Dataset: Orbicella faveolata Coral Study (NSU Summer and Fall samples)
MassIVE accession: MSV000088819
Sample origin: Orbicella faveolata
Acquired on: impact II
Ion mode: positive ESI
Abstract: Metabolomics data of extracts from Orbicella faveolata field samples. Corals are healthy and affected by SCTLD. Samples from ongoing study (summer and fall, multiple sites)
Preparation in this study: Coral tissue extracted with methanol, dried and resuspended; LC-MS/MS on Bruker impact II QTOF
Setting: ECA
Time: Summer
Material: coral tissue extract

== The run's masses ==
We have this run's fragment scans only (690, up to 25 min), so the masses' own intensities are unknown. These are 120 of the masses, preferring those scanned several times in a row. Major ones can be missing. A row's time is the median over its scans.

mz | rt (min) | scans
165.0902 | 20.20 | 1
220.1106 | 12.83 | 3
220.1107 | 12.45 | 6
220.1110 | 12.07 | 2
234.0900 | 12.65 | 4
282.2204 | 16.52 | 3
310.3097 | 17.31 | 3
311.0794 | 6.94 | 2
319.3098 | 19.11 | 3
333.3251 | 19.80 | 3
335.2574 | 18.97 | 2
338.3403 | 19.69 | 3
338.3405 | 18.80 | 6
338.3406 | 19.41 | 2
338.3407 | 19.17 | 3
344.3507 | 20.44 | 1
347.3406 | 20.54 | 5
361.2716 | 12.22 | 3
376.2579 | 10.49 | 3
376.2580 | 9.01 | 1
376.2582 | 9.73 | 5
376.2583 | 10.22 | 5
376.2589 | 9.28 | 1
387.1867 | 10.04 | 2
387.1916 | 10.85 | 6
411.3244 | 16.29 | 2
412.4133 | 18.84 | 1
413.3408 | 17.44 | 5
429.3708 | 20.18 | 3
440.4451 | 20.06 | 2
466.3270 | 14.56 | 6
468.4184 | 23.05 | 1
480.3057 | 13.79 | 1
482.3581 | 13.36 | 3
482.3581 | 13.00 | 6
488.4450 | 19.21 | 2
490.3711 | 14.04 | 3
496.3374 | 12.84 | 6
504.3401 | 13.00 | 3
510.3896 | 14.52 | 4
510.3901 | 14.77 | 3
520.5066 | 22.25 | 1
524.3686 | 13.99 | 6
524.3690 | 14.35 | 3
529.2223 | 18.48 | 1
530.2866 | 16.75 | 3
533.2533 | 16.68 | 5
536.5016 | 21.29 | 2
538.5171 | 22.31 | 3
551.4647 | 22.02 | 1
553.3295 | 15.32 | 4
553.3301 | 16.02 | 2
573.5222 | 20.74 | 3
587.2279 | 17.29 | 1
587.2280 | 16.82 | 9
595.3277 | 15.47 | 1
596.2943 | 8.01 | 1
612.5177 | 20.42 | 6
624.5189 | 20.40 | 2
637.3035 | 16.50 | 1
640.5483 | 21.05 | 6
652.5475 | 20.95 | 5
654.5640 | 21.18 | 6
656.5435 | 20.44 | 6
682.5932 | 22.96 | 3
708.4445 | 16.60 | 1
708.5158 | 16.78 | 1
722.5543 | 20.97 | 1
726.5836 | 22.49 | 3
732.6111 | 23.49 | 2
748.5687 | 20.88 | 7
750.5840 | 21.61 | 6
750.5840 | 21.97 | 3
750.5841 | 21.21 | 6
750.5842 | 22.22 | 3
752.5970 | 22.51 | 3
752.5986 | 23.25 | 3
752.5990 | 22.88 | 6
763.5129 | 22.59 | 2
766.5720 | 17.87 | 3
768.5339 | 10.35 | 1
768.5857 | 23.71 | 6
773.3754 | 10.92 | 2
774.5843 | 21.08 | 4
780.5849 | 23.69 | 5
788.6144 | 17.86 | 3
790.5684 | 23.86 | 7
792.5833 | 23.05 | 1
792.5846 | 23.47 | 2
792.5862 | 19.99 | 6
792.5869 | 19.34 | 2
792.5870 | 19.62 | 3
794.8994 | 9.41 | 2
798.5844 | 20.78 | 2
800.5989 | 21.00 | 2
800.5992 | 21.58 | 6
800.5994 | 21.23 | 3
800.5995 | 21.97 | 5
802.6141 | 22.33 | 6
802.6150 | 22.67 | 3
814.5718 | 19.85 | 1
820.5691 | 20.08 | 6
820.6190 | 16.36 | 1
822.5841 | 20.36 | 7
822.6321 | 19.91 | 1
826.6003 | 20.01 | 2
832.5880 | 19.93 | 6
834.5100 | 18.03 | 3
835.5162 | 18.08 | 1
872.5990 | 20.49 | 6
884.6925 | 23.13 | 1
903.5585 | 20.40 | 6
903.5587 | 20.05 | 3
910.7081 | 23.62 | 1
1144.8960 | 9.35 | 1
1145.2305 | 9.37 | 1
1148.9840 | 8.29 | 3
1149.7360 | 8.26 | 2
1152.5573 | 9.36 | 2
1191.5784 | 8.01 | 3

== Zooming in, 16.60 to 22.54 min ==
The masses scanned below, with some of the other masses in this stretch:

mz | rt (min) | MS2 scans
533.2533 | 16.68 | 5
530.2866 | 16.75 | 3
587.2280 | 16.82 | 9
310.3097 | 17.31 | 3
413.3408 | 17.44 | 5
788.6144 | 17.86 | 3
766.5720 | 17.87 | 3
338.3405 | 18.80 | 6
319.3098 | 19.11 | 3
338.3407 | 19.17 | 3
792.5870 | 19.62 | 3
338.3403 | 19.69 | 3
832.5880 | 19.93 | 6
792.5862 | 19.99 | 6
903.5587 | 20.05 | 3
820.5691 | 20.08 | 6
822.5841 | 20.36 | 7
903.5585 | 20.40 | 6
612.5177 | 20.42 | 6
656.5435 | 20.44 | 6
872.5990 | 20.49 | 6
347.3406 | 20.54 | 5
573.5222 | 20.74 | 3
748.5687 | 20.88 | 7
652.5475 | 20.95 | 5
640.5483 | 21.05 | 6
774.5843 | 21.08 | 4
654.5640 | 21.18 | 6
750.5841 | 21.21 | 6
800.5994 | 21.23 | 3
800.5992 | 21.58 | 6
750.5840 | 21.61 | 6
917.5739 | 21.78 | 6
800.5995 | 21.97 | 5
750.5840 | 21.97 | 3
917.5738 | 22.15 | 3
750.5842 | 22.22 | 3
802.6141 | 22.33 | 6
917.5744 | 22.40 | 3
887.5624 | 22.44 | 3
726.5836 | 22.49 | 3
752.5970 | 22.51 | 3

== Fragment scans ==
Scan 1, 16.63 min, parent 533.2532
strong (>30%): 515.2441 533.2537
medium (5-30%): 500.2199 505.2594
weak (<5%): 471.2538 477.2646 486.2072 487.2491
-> Assigned ions: 515.2441 C33H31N4O2+, 505.2594 C32H33N4O2+, 487.2491 C32H31N4O+, 471.2538 C32H31N4+. Likely formula C33H32N4O3 ([M+H]+, ion C33H33N4O3+). Class: Tetrapyrroles and derivatives.

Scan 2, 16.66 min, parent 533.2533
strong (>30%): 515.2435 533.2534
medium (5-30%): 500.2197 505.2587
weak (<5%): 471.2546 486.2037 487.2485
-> Peaks explained: 515.2435 C33H31N4O2+, 505.2587 C32H33N4O2+, 487.2485 C32H31N4O+, 471.2546 C32H31N4+. Likely formula C33H32N4O3 ([M+H]+, ion C33H33N4O3+). Class: Tetrapyrroles and derivatives.

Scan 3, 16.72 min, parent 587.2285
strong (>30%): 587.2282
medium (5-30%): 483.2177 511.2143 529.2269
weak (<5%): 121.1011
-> Ion formula probably C25H40NaO14+. This scan alone may not settle the call.

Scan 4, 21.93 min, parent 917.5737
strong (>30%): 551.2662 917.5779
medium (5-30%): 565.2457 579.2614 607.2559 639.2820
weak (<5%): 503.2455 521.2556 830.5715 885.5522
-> Assigned product ions: 639.2820 C36H39N4O7+, 551.2662 C33H35N4O4+. Ion formula probably C56H77N4O7+.
Ranked candidates for C56H76N4O7 [M+H]+:
C=Cc1c(C)c2cc3nc(c4c5nc(cc6[nH]c(cc1[nH]2)c(C)c6CC)C(C)=C5C(=O)OC4(OC)C(=O)OC)C(CCC(=O)OCC=C(C)CCCC(C)CCCC(C)CCCC(C)C)C3C: 38%
C=Cc1c2[nH]c(c1C)C=C1N=C(C(=C(O)C(=O)OC)C3=NC(=CC4=NC(=C2)C(C)=C4CC)C(C)=C3C(=O)OC)C(CCC(=O)OCC=C(C)CCCC(C)CCCC(C)CCCC(C)C)C1C: 3%
not listed: 59%

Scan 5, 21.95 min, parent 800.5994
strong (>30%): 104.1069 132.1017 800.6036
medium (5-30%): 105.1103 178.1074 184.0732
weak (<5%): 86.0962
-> Fragment formulas: 178.1074 C7H16NO4+, 132.1017 C6H14NO2+, 104.1069 C5H14NO+, 86.0962 C5H12N+. Ion formula probably C48H82NO8+.

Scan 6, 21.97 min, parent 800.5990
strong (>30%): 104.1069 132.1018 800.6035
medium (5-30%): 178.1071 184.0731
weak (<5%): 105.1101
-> Assigned product ions: 132.1018 C6H14NO2+, 104.1069 C5H14NO+. Ion formula probably C48H82NO8+.

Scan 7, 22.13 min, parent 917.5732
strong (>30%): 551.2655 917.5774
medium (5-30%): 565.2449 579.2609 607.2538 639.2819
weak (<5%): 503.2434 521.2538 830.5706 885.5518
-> Assigned product ions: 639.2819 C36H39N4O7+, 579.2609 C34H35N4O5+, 551.2655 C33H35N4O4+. Ion formula probably C56H77N4O7+.
Ranked candidates for C56H76N4O7 [M+H]+:
C=Cc1c(C)c2cc3nc(c4c5nc(cc6[nH]c(cc1[nH]2)c(C)c6CC)C(C)=C5C(=O)OC4(OC)C(=O)OC)C(CCC(=O)OCC=C(C)CCCC(C)CCCC(C)CCCC(C)C)C3C: 38%
C=Cc1c2[nH]c(c1C)C=C1N=C(C(=C(O)C(=O)OC)C3=NC(=CC4=NC(=C2)C(C)=C4CC)C(C)=C3C(=O)OC)C(CCC(=O)OCC=C(C)CCCC(C)CCCC(C)CCCC(C)C)C1C: 3%
not listed: 59%

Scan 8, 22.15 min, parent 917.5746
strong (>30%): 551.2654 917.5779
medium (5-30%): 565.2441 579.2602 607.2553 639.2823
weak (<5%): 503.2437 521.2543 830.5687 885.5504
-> Peaks explained: 639.2823 C36H39N4O7+, 579.2602 C34H35N4O5+, 551.2654 C33H35N4O4+. Ion formula probably C56H77N4O7+.
Ranked candidates for C56H76N4O7 [M+H]+:
C=Cc1c(C)c2cc3nc(c4c5nc(cc6[nH]c(cc1[nH]2)c(C)c6CC)C(C)=C5C(=O)OC4(OC)C(=O)OC)C(CCC(=O)OCC=C(C)CCCC(C)CCCC(C)CCCC(C)C)C3C: 38%
C=Cc1c2[nH]c(c1C)C=C1N=C(C(=C(O)C(=O)OC)C3=NC(=CC4=NC(=C2)C(C)=C4CC)C(C)=C3C(=O)OC)C(CCC(=O)OCC=C(C)CCCC(C)CCCC(C)CCCC(C)C)C1C: 3%
not listed: 59%

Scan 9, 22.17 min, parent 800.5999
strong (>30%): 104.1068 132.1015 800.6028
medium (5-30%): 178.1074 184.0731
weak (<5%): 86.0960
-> Fragments: 178.1074 C7H16NO4+, 132.1015 C6H14NO2+, 104.1068 C5H14NO+, 86.0960 C5H12N+. Ion formula probably C48H82NO8+.

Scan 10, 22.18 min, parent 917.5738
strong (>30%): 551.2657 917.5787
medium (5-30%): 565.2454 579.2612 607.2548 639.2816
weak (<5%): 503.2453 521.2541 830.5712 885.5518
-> Fragment formulas: 639.2816 C36H39N4O7+, 607.2548 C35H35N4O6+, 579.2612 C34H35N4O5+, 551.2657 C33H35N4O4+. Ion formula probably C56H77N4O7+.
Ranked candidates for C56H76N4O7 [M+H]+:
C=Cc1c(C)c2cc3nc(c4c5nc(cc6[nH]c(cc1[nH]2)c(C)c6CC)C(C)=C5C(=O)OC4(OC)C(=O)OC)C(CCC(=O)OCC=C(C)CCCC(C)CCCC(C)CCCC(C)C)C3C: 38%
C=Cc1c2[nH]c(c1C)C=C1N=C(C(=C(O)C(=O)OC)C3=NC(=CC4=NC(=C2)C(C)=C4CC)C(C)=C3C(=O)OC)C(CCC(=O)OCC=C(C)CCCC(C)CCCC(C)CCCC(C)C)C1C: 3%
not listed: 59%

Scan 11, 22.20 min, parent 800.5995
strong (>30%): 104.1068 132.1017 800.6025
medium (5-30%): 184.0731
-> Assigned product ions: 132.1017 C6H14NO2+, 104.1068 C5H14NO+. Ion formula probably C48H82NO8+.

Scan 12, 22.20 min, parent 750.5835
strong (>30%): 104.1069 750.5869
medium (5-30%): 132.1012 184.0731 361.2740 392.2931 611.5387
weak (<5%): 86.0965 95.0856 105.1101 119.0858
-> Assigned product ions: 611.5387 C41H71O3+, 361.2740 C23H37O3+, 132.1012 C6H14NO2+, 119.0858 C9H11+, 104.1069 C5H14NO+, 86.0965 C5H12N+. Likely formula C44H79NO8 ([M+H]+, ion C44H80NO8+). Class: Glycerolipids.

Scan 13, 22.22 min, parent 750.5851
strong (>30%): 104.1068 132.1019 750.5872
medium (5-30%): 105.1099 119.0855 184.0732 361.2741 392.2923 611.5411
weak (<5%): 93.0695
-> Assigned product ions: 361.2741 C23H37O3+, 132.1019 C6H14NO2+, 104.1068 C5H14NO+. Likely formula C44H79NO8 ([M+H]+, ion C44H80NO8+). Class: Glycerolipids.

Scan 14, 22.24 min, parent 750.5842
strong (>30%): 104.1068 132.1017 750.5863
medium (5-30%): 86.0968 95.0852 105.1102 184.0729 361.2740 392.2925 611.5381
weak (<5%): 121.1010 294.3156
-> Assigned product ions: 361.2740 C23H37O3+, 132.1017 C6H14NO2+, 104.1068 C5H14NO+. Likely formula C44H79NO8 ([M+H]+, ion C44H80NO8+). Class: Glycerolipids.

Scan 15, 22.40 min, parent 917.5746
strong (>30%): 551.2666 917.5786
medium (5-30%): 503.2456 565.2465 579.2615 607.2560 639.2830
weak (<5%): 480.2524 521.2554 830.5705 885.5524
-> Peaks explained: 885.5524 C55H73N4O6+, 639.2830 C36H39N4O7+, 607.2560 C35H35N4O6+, 521.2554 C32H33N4O3+, 480.2524 C32H34NO3+. Ion formula probably C56H77N4O7+.
Ranked candidates for C56H76N4O7 [M+H]+:
C=Cc1c(C)c2cc3nc(c4c5nc(cc6[nH]c(cc1[nH]2)c(C)c6CC)C(C)=C5C(=O)OC4(OC)C(=O)OC)C(CCC(=O)OCC=C(C)CCCC(C)CCCC(C)CCCC(C)C)C3C: 38%
C=Cc1c2[nH]c(c1C)C=C1N=C(C(=C(O)C(=O)OC)C3=NC(=CC4=NC(=C2)C(C)=C4CC)C(C)=C3C(=O)OC)C(CCC(=O)OCC=C(C)CCCC(C)CCCC(C)CCCC(C)C)C1C: 3%
not listed: 59%

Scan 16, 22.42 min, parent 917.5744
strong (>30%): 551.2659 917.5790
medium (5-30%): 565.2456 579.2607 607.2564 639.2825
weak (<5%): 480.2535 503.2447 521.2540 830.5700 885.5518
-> Assigned ions: 639.2825 C36H39N4O7+, 551.2659 C33H35N4O4+. Ion formula probably C56H77N4O7+.
Ranked candidates for C56H76N4O7 [M+H]+:
C=Cc1c(C)c2cc3nc(c4c5nc(cc6[nH]c(cc1[nH]2)c(C)c6CC)C(C)=C5C(=O)OC4(OC)C(=O)OC)C(CCC(=O)OCC=C(C)CCCC(C)CCCC(C)CCCC(C)C)C3C: 24%
C=Cc1c2[nH]c(c1C)C=C1N=C(C(=C(O)C(=O)OC)C3=NC(=CC4=NC(=C2)C(C)=C4CC)C(C)=C3C(=O)OC)C(CCC(=O)OCC=C(C)CCCC(C)CCCC(C)CCCC(C)C)C1C: 4%
not listed: 72%

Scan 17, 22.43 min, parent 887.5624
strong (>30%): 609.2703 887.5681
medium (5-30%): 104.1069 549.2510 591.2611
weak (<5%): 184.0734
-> Tentatively Bacteriochlorophyll B, CC=C1c2cc3[nH]c4c(c3C)C(=O)C(C(=O)OC)c4c3nc(cc4[nH]c(cc(n2)C1C)c(C(C)=O)c4C)C(C)C3CCC(=O)OCC=C(C)CCCC(C)CCCC(C)CCCC(C)C or a related isomer (C55H74N4O6, [M+H]+). Class: Tetrapyrroles and derivatives.
Ranked candidates for C55H74N4O6 [M+H]+:
Bacteriochlorophyll B, CC=C1c2cc3[nH]c4c(c3C)C(=O)C(C(=O)OC)c4c3nc(cc4[nH]c(cc(n2)C1C)c(C(C)=O)c4C)C(C)C3CCC(=O)OCC=C(C)CCCC(C)CCCC(C)CCCC(C)C: 25%
C=Cc1c(C)c2cc3nc(c4c5[nH]c(cc6nc(cc1[nH]2)C1(C)OC61CC)c(C)c5C(=O)C4C(=O)OC)C(CCC(=O)OCC=C(C)CCCC(C)CCCC(C)CCCC(C)C)C3C: 8%
C=Cc1c(C)c2cc3nc(c4c5[nH]c(cc6nc(cc1[nH]2)C(=CO)C6CC)c(C)c5C(=O)C4C(=O)OC)C(CCC(=O)OCC=C(C)CCCC(C)CCCC(C)CCCC(C)C)C3C: 7%
C=Cc1c(=CO)c2cc3nc(c4c5nc(cc6[nH]c(cc1[nH]2)c(C)c6CC)=C(C)C5=C(O)C4C(=O)OC)C(CCC(=O)OCC=C(C)CCCC(C)CCCC(C)CCCC(C)C)C3C: 6%
CC=C1c2cc3[nH]c4c(c3C)C(=O)C(C(=O)OC)=c4c3nc(cc4[nH]c(cc(n2)C1C)c(=C(C)O)c4C)C(C)C3CCC(=O)OCC=C(C)CCCC(C)CCCC(C)CCCC(C)C: 5%
not listed: 49%

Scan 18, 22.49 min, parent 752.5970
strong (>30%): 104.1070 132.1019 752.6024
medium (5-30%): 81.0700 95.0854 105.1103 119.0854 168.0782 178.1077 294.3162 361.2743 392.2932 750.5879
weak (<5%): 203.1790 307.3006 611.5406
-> Ion formula probably C44H82NO8+.

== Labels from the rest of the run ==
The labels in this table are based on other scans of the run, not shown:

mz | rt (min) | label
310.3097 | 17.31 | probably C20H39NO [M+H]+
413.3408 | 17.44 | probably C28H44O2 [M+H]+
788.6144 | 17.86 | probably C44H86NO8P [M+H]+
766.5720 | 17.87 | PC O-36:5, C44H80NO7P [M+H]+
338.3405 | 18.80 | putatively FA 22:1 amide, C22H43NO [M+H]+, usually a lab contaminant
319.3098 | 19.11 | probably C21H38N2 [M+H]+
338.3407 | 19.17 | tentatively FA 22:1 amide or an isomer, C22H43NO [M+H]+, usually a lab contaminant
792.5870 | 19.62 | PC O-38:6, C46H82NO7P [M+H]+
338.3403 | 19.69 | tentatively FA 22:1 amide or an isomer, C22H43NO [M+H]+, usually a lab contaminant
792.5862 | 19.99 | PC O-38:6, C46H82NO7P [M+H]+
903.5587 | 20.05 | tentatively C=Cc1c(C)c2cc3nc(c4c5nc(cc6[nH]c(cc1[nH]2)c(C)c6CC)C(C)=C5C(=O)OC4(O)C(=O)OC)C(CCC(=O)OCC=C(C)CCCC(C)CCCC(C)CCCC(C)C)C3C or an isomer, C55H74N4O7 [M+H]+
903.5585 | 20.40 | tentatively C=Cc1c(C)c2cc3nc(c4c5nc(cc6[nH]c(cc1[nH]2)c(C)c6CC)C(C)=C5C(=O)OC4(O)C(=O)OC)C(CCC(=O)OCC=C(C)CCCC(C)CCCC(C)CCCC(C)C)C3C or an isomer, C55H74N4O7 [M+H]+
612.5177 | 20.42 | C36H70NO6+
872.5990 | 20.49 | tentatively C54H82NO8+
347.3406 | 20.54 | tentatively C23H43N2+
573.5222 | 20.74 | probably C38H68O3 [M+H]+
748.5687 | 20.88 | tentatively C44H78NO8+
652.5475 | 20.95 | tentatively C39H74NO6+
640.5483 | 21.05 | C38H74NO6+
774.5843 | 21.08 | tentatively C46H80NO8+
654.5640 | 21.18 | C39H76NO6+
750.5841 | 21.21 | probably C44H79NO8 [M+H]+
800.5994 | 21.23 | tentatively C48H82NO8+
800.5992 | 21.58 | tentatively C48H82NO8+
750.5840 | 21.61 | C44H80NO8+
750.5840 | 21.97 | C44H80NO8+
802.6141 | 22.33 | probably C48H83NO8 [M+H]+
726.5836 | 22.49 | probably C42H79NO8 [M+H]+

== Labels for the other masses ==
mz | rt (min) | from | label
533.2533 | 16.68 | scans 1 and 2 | probably C33H32N4O3 [M+H]+
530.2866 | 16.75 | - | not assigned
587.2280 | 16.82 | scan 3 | tentatively C25H40NaO14+
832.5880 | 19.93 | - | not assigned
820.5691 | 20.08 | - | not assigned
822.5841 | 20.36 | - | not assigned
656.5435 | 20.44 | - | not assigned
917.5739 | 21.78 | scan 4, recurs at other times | tentatively C56H77N4O7+ (perhaps background, or a peak's tail)
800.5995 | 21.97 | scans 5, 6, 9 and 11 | tentatively C48H82NO8+
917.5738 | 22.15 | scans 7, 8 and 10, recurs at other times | tentatively C56H77N4O7+ (perhaps background, or a peak's tail)
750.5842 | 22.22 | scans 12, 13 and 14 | probably C44H79NO8 [M+H]+
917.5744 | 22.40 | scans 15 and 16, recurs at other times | tentatively C56H77N4O7+ (perhaps background, or a peak's tail)
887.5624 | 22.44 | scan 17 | tentatively Bacteriochlorophyll B or an isomer, C55H74N4O6 [M+H]+
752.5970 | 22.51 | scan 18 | tentatively C44H82NO8+